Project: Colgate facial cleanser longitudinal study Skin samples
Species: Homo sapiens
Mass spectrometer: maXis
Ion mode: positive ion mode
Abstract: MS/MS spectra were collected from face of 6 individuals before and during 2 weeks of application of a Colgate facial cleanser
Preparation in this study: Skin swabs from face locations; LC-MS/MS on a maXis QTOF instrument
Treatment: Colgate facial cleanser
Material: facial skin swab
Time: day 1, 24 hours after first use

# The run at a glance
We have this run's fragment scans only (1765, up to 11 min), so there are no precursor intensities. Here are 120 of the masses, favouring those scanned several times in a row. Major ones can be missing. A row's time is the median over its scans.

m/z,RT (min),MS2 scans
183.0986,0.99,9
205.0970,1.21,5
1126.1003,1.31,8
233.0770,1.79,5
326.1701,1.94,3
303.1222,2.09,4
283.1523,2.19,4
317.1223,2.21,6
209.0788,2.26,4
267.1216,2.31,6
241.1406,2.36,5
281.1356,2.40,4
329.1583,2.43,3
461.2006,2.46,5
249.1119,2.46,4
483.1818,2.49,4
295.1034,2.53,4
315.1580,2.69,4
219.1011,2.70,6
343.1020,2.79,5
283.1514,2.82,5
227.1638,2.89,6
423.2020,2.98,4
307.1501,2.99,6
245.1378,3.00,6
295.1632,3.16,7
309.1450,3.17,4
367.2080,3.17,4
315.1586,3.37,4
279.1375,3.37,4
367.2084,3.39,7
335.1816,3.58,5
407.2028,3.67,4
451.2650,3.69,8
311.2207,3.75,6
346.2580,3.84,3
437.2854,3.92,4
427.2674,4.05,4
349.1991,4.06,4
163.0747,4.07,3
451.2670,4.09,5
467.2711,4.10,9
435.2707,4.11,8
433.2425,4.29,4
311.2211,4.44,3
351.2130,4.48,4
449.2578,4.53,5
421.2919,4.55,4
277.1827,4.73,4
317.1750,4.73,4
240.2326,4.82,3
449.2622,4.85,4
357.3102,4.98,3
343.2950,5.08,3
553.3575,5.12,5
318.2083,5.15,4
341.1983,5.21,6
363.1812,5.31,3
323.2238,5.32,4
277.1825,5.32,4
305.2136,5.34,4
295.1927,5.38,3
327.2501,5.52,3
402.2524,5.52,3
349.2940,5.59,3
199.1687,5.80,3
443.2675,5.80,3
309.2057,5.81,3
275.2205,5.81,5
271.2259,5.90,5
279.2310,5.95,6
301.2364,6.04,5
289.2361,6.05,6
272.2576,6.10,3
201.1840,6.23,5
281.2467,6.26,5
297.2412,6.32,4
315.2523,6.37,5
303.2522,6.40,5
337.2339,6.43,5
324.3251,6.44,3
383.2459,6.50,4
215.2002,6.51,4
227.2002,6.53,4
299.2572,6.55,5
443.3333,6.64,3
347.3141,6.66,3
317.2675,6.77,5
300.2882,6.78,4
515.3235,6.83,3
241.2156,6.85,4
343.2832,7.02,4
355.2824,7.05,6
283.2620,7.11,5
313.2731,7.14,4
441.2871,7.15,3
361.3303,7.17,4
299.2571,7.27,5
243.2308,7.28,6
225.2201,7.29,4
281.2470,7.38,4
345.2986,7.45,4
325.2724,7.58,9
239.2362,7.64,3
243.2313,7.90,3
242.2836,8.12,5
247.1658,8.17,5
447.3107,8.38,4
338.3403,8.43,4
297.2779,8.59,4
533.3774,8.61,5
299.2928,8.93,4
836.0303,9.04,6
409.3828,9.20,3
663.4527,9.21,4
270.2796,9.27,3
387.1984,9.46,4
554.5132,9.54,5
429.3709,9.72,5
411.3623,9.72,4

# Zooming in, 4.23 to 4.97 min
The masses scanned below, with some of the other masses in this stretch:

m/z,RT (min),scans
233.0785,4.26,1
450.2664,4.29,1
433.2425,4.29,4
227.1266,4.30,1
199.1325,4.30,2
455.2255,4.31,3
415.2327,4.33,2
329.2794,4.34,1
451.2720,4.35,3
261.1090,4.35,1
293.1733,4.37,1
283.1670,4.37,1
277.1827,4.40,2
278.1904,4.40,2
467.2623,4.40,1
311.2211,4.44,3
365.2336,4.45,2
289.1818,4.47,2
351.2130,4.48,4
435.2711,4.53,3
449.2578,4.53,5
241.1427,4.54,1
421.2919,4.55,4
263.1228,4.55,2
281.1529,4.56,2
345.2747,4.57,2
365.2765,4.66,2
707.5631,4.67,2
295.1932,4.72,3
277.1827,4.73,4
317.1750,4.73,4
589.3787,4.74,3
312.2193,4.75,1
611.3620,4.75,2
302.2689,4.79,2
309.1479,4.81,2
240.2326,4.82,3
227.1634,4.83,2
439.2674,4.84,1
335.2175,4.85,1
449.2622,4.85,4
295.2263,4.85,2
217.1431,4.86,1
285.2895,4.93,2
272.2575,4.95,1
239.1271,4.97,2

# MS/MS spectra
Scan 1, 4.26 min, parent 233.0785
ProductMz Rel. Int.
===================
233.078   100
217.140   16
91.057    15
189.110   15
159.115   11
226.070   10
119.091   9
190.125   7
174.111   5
Tentative composition C11H14NaO4+. This scan alone may not settle the call.

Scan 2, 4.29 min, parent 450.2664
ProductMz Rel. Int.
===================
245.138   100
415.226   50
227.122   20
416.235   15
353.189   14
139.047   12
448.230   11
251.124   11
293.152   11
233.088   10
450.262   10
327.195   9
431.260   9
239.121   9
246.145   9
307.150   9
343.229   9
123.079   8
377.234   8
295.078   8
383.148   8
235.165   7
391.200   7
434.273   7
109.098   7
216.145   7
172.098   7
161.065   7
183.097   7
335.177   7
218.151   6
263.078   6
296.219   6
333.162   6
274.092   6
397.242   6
The ion is C21H40NO9+. This scan alone may not settle the call.

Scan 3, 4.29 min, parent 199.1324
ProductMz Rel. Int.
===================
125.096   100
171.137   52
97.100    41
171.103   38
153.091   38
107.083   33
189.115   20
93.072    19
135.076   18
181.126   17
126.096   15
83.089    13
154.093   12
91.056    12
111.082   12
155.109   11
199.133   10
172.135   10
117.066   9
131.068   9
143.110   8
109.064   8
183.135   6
The ion is C11H19O3+. This scan alone may not settle the call. Confidence 0.97.
Peak formulas, by exact mass: 97.100 = C7H13+ (loss of C4H6O3); 109.064 = C7H9O+ (loss of C4H10O2); 125.096 = C8H13O+ (loss of C3H6O2); 153.091 = C9H13O2+ (loss of C2H6O); 171.137 = C10H19O2+ (loss of CO); 199.133 = C11H19O3+ (precursor)

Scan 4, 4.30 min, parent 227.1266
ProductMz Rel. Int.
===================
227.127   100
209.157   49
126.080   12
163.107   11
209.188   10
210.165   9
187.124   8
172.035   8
Tentative composition C12H19O4+. This ion alone may not settle the call.

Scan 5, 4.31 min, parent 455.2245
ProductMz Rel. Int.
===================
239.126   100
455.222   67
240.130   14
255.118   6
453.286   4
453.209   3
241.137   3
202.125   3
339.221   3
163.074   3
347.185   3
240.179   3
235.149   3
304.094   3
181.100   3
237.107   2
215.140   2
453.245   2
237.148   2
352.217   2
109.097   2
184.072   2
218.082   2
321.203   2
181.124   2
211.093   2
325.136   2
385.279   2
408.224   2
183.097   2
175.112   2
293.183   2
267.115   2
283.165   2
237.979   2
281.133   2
Tentative composition C21H36NaO9+.

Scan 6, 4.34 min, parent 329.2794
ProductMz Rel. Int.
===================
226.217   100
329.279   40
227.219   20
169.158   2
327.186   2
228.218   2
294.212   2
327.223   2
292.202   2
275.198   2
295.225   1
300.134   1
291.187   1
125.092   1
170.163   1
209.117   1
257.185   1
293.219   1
Likely formula C18H36N2O3 ([M+H]+, ion C18H37N2O3+). This scan alone may not settle the call. Confidence 0.75.
Peak formulas, by exact mass: 226.217 = C14H28NO+ (loss of C4H9NO2); 329.279 = C18H37N2O3+ (precursor)

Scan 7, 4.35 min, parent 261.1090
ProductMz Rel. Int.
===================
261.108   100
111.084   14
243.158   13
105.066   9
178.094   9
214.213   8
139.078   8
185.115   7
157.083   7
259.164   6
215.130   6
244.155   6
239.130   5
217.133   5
Tentative composition C13H18NaO4+. This scan alone may not settle the call.

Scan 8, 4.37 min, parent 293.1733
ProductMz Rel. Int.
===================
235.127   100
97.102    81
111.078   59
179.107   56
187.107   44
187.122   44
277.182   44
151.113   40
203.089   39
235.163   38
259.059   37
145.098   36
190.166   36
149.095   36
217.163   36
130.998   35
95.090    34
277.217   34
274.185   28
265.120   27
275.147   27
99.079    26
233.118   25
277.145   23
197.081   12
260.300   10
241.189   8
Tentative composition C17H25O4+. This scan alone may not settle the call. Some main peaks are unassigned, so the spectrum may be mixed.

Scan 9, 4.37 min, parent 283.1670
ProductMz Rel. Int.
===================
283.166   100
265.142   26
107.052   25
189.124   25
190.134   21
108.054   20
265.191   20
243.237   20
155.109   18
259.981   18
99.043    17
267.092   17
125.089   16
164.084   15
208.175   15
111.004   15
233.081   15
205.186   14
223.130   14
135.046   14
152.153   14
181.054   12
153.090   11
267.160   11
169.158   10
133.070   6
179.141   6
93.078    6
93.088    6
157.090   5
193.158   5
Tentative composition C19H23O2+. This scan alone may not settle the call. Some main peaks are unassigned, so the spectrum may be mixed.

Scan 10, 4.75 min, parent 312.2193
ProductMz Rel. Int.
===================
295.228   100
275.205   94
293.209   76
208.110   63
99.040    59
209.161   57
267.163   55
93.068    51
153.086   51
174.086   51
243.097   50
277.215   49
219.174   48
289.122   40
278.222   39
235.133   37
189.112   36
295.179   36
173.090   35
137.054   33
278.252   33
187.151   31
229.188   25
Tentative composition C14H34NO4S+. This ion alone may not settle the call. Some main peaks are unassigned, so the spectrum may be mixed.

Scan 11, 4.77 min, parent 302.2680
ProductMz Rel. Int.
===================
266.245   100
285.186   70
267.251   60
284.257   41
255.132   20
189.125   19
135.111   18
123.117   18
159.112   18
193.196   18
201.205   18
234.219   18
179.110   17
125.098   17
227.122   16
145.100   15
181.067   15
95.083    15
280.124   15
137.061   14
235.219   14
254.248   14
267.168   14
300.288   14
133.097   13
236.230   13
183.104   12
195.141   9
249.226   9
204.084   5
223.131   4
Tentative composition C17H36NO3+. Some main peaks are unassigned, so the spectrum may be mixed.

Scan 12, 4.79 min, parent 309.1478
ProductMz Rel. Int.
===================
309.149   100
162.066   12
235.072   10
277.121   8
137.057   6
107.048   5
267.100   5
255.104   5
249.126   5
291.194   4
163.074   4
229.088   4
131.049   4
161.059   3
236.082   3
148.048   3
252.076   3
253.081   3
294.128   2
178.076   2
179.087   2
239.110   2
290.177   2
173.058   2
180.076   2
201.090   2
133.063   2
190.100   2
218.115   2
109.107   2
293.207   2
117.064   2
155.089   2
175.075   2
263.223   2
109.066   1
Tentative composition C20H21O3+. This scan alone may not settle the call.

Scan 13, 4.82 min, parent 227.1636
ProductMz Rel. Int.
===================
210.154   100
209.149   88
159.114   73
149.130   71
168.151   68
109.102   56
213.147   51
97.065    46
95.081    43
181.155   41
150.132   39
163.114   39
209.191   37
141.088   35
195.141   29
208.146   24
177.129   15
The ion is C13H23O3+. Some main peaks are unassigned, so the spectrum may be mixed.

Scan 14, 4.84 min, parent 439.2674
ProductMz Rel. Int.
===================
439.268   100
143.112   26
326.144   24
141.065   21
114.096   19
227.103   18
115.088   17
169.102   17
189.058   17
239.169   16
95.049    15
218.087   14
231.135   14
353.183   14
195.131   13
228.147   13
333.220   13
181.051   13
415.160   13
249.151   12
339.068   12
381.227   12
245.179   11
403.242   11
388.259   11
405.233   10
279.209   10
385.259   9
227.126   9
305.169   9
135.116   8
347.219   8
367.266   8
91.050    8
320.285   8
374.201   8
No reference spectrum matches. Formula: undetermined. Low-mass fragments fit 169.102 C13H13+, 135.116 C10H15+.

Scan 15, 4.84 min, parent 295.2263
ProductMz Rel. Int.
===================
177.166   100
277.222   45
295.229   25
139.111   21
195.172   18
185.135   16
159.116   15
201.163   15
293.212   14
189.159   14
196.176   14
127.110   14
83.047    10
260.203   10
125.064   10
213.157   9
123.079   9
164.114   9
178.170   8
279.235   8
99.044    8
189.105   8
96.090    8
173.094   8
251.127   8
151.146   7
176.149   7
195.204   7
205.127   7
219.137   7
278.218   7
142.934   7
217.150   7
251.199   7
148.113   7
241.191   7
Tentative composition C18H31O3+. Some main peaks are unassigned, so the spectrum may be mixed.

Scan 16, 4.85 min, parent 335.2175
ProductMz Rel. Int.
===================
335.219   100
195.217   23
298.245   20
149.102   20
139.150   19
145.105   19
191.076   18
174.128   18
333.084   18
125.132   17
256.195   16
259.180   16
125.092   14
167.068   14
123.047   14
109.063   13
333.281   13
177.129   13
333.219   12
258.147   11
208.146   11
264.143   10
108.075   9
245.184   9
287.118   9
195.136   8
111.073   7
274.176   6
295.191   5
Tentative composition C18H32NaO4+. This scan alone may not settle the call. Some main peaks are unassigned, so the spectrum may be mixed.

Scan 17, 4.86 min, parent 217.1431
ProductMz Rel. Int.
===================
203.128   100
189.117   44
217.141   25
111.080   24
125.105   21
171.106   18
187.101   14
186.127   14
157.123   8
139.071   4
Likely formula C11H20O4 ([M+H]+, ion C11H21O4+). This scan alone may not settle the call. Confidence 0.93.
Peak formulas, by exact mass: 111.080 = C7H11O+ (loss of C4H10O3); 157.123 = C9H17O2+ (loss of C2H4O2); 203.128 = C10H19O4+ (loss of CH2); 217.141 = C11H21O4+ (precursor)
Ranked candidates for C11H20O4 [M+H]+: Dimethyl azelate, COC(=O)CCCCCCCC(=O)OC, p=0.37; Undecanedioic acid, O=C(O)CCCCCCCCCC(=O)O, p=0.05; 10-Methoxy-10-oxodecanoic acid, COC(=O)CCCCCCCCC(=O)O, p=0.04; not listed, p=0.54

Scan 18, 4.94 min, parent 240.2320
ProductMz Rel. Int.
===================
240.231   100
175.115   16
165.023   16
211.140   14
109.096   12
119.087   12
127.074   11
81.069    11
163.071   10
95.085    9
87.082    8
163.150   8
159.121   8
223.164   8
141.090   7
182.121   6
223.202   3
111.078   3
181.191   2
Tentative composition C15H30NO+. This scan alone may not settle the call.

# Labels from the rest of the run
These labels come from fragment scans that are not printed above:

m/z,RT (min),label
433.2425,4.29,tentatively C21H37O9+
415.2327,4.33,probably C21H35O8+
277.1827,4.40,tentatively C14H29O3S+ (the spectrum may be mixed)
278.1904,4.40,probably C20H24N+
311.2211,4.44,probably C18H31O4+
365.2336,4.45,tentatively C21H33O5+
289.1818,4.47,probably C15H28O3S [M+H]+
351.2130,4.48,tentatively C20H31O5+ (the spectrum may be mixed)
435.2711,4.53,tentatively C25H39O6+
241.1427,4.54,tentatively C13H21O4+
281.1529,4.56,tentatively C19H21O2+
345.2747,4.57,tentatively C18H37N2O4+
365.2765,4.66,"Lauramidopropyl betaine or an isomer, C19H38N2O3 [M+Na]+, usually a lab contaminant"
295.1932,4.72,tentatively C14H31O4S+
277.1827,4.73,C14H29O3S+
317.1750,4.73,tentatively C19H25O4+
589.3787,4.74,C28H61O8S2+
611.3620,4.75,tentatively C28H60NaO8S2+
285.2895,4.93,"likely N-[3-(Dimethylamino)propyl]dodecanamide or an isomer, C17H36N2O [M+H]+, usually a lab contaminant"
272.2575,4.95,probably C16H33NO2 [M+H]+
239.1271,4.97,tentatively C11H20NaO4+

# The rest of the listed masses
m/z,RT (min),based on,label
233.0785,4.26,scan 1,tentatively C11H14NaO4+
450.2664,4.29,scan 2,probably C21H40NO9+
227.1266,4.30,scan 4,tentatively C12H19O4+
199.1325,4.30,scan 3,probably C11H19O3+
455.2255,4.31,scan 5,tentatively C21H36NaO9+
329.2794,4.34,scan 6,probably C18H36N2O3 [M+H]+
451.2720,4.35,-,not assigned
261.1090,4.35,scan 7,tentatively C13H18NaO4+
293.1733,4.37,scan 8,tentatively C17H25O4+ (the spectrum may be mixed)
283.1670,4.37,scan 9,tentatively C19H23O2+ (the spectrum may be mixed)
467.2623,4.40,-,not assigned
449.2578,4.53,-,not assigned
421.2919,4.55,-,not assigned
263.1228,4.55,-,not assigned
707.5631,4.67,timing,"probably [2M+Na]+ of the molecule that gives 365.2765 (Lauramidopropyl betaine or an isomer), usually a lab contaminant"
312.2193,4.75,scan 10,tentatively C14H34NO4S+ (the spectrum may be mixed)
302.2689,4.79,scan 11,tentatively C17H36NO3+ (the spectrum may be mixed)
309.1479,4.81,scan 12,tentatively C20H21O3+
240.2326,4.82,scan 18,tentatively C15H30NO+
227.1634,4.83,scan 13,probably C13H23O3+ (the spectrum may be mixed)
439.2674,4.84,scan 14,not assigned
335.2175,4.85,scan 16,tentatively C18H32NaO4+ (the spectrum may be mixed)
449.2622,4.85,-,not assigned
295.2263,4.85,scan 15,tentatively C18H31O3+ (the spectrum may be mixed)
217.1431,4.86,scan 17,probably C11H20O4 [M+H]+

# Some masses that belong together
- At 4.66 min, 2 masses probably come from one molecule, Lauramidopropyl betaine or an isomer (C19H38N2O3), usually a lab contaminant: 365.2765 [M+Na]+ and 707.5631 [2M+Na]+.